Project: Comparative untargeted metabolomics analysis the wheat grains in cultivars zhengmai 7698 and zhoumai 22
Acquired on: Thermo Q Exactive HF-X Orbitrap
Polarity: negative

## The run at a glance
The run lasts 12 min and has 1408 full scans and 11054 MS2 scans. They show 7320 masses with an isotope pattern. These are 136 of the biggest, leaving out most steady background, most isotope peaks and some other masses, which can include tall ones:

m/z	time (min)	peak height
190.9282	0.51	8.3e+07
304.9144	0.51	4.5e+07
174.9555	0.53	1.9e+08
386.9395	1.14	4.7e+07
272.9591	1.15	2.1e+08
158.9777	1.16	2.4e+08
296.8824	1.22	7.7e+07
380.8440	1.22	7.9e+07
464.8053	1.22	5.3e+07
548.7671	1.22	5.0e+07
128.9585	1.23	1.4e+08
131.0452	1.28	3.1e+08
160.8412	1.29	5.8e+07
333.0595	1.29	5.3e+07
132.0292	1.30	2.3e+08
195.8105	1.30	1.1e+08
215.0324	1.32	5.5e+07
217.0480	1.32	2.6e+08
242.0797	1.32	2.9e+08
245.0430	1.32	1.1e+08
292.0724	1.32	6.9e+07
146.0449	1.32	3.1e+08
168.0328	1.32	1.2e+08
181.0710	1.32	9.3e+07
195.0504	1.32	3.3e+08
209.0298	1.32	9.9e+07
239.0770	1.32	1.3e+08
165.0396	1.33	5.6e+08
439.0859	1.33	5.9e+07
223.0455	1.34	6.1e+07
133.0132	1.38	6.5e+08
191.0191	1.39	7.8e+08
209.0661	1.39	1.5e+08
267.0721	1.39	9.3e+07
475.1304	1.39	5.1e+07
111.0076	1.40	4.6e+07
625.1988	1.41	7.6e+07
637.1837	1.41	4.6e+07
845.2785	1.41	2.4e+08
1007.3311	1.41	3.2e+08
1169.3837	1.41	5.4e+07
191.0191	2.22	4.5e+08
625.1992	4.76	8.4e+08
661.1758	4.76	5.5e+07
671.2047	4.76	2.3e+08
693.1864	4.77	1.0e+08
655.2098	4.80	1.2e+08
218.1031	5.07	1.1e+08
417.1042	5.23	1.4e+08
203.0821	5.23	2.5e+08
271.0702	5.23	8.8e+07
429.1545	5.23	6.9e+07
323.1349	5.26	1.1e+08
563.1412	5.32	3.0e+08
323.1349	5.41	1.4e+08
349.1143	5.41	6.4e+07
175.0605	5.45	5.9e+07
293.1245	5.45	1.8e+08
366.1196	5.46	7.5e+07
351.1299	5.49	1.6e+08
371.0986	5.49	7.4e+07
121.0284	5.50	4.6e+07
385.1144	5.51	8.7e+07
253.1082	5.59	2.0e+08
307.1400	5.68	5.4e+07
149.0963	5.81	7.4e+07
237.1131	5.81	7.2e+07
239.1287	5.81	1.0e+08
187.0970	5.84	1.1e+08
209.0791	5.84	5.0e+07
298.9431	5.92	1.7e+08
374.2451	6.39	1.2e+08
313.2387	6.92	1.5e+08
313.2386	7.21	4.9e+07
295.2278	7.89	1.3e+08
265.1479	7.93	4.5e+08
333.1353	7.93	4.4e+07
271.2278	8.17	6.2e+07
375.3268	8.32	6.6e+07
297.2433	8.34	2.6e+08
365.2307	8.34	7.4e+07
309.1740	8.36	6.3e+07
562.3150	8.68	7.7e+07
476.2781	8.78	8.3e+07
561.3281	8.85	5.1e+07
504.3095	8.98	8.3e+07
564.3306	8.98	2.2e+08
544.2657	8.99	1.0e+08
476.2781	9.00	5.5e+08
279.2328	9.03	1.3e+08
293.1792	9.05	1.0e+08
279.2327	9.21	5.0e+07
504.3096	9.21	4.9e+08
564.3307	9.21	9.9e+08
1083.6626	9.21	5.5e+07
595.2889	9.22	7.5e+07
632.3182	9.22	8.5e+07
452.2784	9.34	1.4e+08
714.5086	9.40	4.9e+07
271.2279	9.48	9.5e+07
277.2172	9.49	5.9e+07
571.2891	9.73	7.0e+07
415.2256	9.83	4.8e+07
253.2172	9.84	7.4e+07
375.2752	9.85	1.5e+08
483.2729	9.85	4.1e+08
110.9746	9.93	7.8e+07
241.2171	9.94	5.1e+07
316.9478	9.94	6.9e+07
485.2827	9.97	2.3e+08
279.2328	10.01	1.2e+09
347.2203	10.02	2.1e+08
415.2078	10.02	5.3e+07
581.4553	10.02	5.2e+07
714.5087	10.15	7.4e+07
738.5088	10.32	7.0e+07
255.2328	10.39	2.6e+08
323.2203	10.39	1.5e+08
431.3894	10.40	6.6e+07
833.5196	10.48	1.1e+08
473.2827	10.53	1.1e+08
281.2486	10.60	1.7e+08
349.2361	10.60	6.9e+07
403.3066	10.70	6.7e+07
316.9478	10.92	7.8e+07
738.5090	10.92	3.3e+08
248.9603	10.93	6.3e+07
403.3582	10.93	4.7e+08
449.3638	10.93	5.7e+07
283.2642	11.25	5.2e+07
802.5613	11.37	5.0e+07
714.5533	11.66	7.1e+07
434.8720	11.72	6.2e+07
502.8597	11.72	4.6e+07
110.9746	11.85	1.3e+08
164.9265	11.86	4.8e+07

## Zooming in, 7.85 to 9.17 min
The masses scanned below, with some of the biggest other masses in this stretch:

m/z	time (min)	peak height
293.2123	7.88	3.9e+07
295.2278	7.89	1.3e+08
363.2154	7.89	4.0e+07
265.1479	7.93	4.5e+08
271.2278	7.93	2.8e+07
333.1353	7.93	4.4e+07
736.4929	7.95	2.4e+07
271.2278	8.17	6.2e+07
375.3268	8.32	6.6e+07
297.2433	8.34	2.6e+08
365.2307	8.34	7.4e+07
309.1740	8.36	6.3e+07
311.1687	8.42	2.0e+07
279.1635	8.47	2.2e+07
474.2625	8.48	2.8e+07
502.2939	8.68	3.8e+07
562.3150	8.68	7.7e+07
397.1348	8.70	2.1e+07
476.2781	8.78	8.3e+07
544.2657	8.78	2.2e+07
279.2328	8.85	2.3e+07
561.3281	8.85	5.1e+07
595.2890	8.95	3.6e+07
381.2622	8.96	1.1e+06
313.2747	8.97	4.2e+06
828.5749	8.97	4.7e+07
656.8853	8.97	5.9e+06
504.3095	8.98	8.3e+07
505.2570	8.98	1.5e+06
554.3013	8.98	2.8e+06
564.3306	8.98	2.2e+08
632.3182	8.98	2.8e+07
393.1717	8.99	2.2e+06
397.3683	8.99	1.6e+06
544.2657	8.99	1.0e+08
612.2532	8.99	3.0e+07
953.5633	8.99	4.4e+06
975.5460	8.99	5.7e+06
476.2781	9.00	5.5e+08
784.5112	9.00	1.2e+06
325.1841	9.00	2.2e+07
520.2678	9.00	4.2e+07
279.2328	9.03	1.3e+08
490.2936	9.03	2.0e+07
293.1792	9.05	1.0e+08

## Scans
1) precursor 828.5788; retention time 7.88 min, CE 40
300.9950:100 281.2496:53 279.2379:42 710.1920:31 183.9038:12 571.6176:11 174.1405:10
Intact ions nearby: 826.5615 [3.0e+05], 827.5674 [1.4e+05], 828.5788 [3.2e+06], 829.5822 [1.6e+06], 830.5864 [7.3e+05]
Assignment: Tentative composition C45H83NO10P-. This scan alone may not settle the call.

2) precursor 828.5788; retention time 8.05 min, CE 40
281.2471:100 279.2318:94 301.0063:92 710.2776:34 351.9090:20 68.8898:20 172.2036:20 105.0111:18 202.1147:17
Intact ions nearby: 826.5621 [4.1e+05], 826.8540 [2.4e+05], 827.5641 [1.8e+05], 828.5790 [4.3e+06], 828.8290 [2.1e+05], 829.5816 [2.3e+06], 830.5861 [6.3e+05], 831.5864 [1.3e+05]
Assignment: Tentatively the lipid PC 36:3 (C44H82NO8P, [M+HCOO]-). Confidence 0.50.
Assigned peaks:
- 279.2318 C18H31O2-
- 281.2471 C18H33O2-

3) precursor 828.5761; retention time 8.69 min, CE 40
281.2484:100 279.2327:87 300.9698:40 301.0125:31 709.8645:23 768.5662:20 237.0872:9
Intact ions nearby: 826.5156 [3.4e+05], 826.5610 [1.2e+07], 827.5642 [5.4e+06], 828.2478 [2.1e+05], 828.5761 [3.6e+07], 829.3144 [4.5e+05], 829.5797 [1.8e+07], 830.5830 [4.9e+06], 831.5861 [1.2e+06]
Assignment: Ion formula C45H83NO10P-; adduct and structure open.

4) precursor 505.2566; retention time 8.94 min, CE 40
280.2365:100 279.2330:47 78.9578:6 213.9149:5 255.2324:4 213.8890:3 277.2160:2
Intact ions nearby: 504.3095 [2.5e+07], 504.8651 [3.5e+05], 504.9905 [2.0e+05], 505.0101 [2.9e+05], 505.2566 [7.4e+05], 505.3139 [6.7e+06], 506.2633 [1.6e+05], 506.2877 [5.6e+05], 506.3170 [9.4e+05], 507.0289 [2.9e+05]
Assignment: Tentative composition C24H42O9P-. The spectrum may be mixed.

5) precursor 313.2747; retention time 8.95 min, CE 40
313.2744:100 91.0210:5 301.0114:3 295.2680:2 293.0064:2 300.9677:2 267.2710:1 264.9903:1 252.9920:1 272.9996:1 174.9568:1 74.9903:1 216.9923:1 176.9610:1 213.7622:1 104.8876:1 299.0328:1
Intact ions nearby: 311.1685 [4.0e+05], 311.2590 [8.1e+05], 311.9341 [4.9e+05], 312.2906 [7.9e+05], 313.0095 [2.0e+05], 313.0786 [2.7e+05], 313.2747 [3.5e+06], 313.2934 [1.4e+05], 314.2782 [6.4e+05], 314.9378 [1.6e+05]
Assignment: Tentative composition C19H37O3-. This scan alone may not settle the call.

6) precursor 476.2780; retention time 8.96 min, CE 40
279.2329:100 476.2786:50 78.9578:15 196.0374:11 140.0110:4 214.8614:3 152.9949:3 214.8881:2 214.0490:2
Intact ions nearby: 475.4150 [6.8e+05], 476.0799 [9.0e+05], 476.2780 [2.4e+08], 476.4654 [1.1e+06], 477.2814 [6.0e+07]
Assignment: [M-H]- of LPE 18:2, C23H44NO7P (rule-based lipid annotation).
Assigned peaks:
- 78.9578 O3P-
- 140.0110 C2H7NO4P-
- 196.0374 C5H11NO5P-
- 476.2786 C23H43NO7P- precursor

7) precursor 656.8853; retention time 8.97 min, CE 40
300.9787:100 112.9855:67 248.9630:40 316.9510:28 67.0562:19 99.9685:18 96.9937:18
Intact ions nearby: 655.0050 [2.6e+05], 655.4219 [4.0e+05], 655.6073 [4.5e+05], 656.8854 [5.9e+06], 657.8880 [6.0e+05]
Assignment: Likely inorganic or metal-containing ion. Confidence 0.80.

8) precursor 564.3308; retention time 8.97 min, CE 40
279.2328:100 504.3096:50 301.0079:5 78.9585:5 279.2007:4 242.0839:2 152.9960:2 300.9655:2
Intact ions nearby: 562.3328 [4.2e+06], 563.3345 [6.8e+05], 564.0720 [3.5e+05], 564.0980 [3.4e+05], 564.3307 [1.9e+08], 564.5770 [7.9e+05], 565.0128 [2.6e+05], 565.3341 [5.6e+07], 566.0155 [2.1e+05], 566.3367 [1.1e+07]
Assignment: Ion formula C27H51NO9P-; adduct and structure open. This scan alone may not settle the call.

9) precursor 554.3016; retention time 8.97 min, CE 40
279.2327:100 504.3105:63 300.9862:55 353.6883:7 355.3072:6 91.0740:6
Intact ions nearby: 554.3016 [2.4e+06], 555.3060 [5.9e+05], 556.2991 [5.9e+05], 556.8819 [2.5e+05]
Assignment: Comes out with scan 8, and the two masses fit one molecule, C26H50NO7P, as [M+HCOO]- there and [M+Cl]- here. The ion is then C26H50ClNO7P-.

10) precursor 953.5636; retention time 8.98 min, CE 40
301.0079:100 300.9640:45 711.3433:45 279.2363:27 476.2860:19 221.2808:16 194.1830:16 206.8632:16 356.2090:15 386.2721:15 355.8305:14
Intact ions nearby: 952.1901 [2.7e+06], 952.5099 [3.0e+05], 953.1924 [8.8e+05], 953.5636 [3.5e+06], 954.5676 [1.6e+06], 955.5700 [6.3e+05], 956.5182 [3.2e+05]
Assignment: Comes out with scan 6, and the two masses fit one molecule, C23H44NO7P, as [M-H]- there and [2M-H]- here. Likely the lipid LPE 18:2 (C23H44NO7P, [2M-H]-). Another ion of the same compound would help confirm this. Confidence 0.75.
Assigned peaks:
- 356.2090 C15H36NO4P2-

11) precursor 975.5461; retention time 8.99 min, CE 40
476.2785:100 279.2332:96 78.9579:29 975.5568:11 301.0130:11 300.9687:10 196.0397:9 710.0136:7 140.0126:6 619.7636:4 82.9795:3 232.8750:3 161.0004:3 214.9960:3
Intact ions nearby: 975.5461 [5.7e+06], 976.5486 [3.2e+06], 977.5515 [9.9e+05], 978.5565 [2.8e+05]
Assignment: Comes out with scan 6, and together they fit one molecule, C23H44NO7P, as [M-H]- there and [2M+Na-2H]- here. From this scan alone: Tentatively the lipid PI 36:2 (C45H83O13P, [M+CF3COO]-). Another ion of the same compound would help confirm this. Confidence 0.63.
Assigned peaks:
- 78.9579 O3P-
- 279.2332 C15H32FO3-

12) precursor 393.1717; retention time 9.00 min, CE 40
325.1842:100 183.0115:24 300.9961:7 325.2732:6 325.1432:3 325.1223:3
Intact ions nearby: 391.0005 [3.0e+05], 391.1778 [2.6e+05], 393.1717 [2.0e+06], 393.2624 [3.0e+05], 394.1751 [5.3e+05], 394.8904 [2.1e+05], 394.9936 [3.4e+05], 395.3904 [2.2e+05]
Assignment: Tentative composition C19H30NaO5S-. Another ion of the same compound would help confirm this.

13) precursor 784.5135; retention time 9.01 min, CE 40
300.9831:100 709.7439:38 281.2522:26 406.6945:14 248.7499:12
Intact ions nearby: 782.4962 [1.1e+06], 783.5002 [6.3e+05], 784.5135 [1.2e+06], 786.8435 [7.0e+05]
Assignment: Tentative composition C42H75NO10P-. Much of the strong signal is not assigned to this ion.

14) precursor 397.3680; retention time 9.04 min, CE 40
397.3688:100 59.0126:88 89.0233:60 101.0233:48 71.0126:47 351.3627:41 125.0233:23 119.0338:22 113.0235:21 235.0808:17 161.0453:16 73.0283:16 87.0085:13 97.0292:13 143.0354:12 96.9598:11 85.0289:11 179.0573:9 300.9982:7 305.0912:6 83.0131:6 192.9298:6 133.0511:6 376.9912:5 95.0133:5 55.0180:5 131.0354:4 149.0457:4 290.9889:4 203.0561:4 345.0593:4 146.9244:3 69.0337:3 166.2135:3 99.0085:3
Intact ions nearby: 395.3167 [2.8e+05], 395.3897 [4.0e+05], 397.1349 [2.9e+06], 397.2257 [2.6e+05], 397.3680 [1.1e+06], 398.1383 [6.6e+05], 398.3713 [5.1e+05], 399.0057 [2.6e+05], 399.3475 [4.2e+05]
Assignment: No formula scored well. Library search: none. The spectrum may be mixed.

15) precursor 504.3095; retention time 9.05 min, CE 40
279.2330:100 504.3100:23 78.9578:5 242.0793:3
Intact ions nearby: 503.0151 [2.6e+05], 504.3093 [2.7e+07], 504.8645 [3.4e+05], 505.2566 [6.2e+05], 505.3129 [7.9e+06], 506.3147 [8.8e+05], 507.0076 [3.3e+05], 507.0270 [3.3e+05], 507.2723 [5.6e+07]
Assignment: Ion formula C25H47NO7P-; adduct and structure open. Another ion of the same compound would help confirm this.

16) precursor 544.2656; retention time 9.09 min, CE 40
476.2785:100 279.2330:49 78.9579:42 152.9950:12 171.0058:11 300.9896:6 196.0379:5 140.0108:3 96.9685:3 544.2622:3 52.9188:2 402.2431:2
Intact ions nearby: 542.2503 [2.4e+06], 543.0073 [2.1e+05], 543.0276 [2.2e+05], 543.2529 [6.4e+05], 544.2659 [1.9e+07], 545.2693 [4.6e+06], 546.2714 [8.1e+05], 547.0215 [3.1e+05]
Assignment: Comes out with scan 6, and the two masses fit one molecule, C23H44NO7P, as [M-H]- there and [M-H+HCOONa]- here. That would make the ion C24H44NNaO9P-.

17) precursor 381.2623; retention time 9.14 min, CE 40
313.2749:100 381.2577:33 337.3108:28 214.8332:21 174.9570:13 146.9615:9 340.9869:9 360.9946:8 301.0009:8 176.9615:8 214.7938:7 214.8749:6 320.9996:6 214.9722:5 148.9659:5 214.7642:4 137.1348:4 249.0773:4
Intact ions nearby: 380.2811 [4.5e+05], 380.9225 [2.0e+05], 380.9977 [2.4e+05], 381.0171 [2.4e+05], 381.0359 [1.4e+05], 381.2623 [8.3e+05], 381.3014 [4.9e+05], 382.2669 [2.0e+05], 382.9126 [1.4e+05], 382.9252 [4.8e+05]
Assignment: Tentative composition C20H38NaO5-. Another ion of the same compound would help confirm this. The spectrum may be mixed.

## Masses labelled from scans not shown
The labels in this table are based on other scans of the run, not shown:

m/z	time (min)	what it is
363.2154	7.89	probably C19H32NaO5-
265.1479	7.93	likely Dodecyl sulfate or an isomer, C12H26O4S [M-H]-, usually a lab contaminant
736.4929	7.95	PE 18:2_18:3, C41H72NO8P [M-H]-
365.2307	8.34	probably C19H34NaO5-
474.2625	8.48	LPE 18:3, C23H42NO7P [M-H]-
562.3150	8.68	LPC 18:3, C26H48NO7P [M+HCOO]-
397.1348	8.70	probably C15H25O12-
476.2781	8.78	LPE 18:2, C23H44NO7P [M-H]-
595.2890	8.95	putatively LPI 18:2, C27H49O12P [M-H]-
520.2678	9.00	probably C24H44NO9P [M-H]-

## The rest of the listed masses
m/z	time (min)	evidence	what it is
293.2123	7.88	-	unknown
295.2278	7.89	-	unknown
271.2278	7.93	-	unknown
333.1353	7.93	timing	probably [M-H+HCOONa]- of the molecule that gives 265.1479 (likely Dodecyl sulfate or an isomer), usually a lab contaminant
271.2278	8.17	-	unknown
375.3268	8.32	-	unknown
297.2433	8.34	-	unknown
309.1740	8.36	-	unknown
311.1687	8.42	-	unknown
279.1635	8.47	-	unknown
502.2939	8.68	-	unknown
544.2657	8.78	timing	probably [M-H+HCOONa]- of the molecule that gives 476.2781 (LPE 18:2)
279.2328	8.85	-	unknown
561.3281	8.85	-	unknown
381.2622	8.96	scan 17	tentatively C20H38NaO5- (the spectrum may be mixed)
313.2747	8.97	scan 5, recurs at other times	tentatively C19H37O3- (perhaps background, or a peak's tail)
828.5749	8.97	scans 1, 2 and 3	tentatively PC 36:3, C44H82NO8P [M+HCOO]-
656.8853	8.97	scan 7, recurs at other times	probably an inorganic or metal-containing ion (perhaps background, or a peak's tail)
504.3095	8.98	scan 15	probably C25H47NO7P-
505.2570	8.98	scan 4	tentatively C24H42O9P- (the spectrum may be mixed)
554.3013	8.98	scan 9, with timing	probably [M+Cl]- of the molecule that gives 564.3306 (C26H50NO7P)
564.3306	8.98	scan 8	probably C27H51NO9P-, which with 554.3013 and 632.3182 fits [M+HCOO]- of C26H50NO7P
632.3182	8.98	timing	probably [M+HCOO+HCOONa]- of the molecule that gives 564.3306 (C26H50NO7P)
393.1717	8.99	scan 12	tentatively C19H30NaO5S-
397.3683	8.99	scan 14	unknown
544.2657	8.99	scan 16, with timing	probably [M-H+HCOONa]- of the molecule that gives 476.2781 (LPE 18:2)
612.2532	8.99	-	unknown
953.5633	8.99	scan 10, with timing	probably [2M-H]- of the molecule that gives 476.2781 (LPE 18:2)
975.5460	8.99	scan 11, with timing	tentatively PI 36:2, C45H83O13P [M+CF3COO]-, though it may just be [2M+Na-2H]- of the molecule that gives 476.2781 (LPE 18:2)
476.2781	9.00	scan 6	LPE 18:2, C23H44NO7P [M-H]-
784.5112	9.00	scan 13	tentatively C42H75NO10P- (the spectrum may be mixed)
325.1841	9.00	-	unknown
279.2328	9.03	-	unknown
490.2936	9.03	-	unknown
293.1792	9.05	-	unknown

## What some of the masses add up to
- At 7.93 min, 2 masses probably come from one molecule, likely Dodecyl sulfate or an isomer (C12H26O4S), usually a lab contaminant: 265.1479 [M-H]- and 333.1353 [M-H+HCOONa]-.
- At 8.78 min, 2 masses probably come from one molecule, LPE 18:2 (C23H44NO7P): 476.2781 [M-H]- and 544.2657 [M-H+HCOONa]-.
- At 8.98 min, 3 masses probably come from one molecule, C26H50NO7P: 564.3306 [M+HCOO]-, 554.3013 [M+Cl]- and 632.3182 [M+HCOO+HCOONa]-.
- At 9.00 min, 3 masses probably come from one molecule, LPE 18:2 (C23H44NO7P): 476.2781 [M-H]-, 544.2657 [M-H+HCOONa]- and 953.5633 [2M-H]-.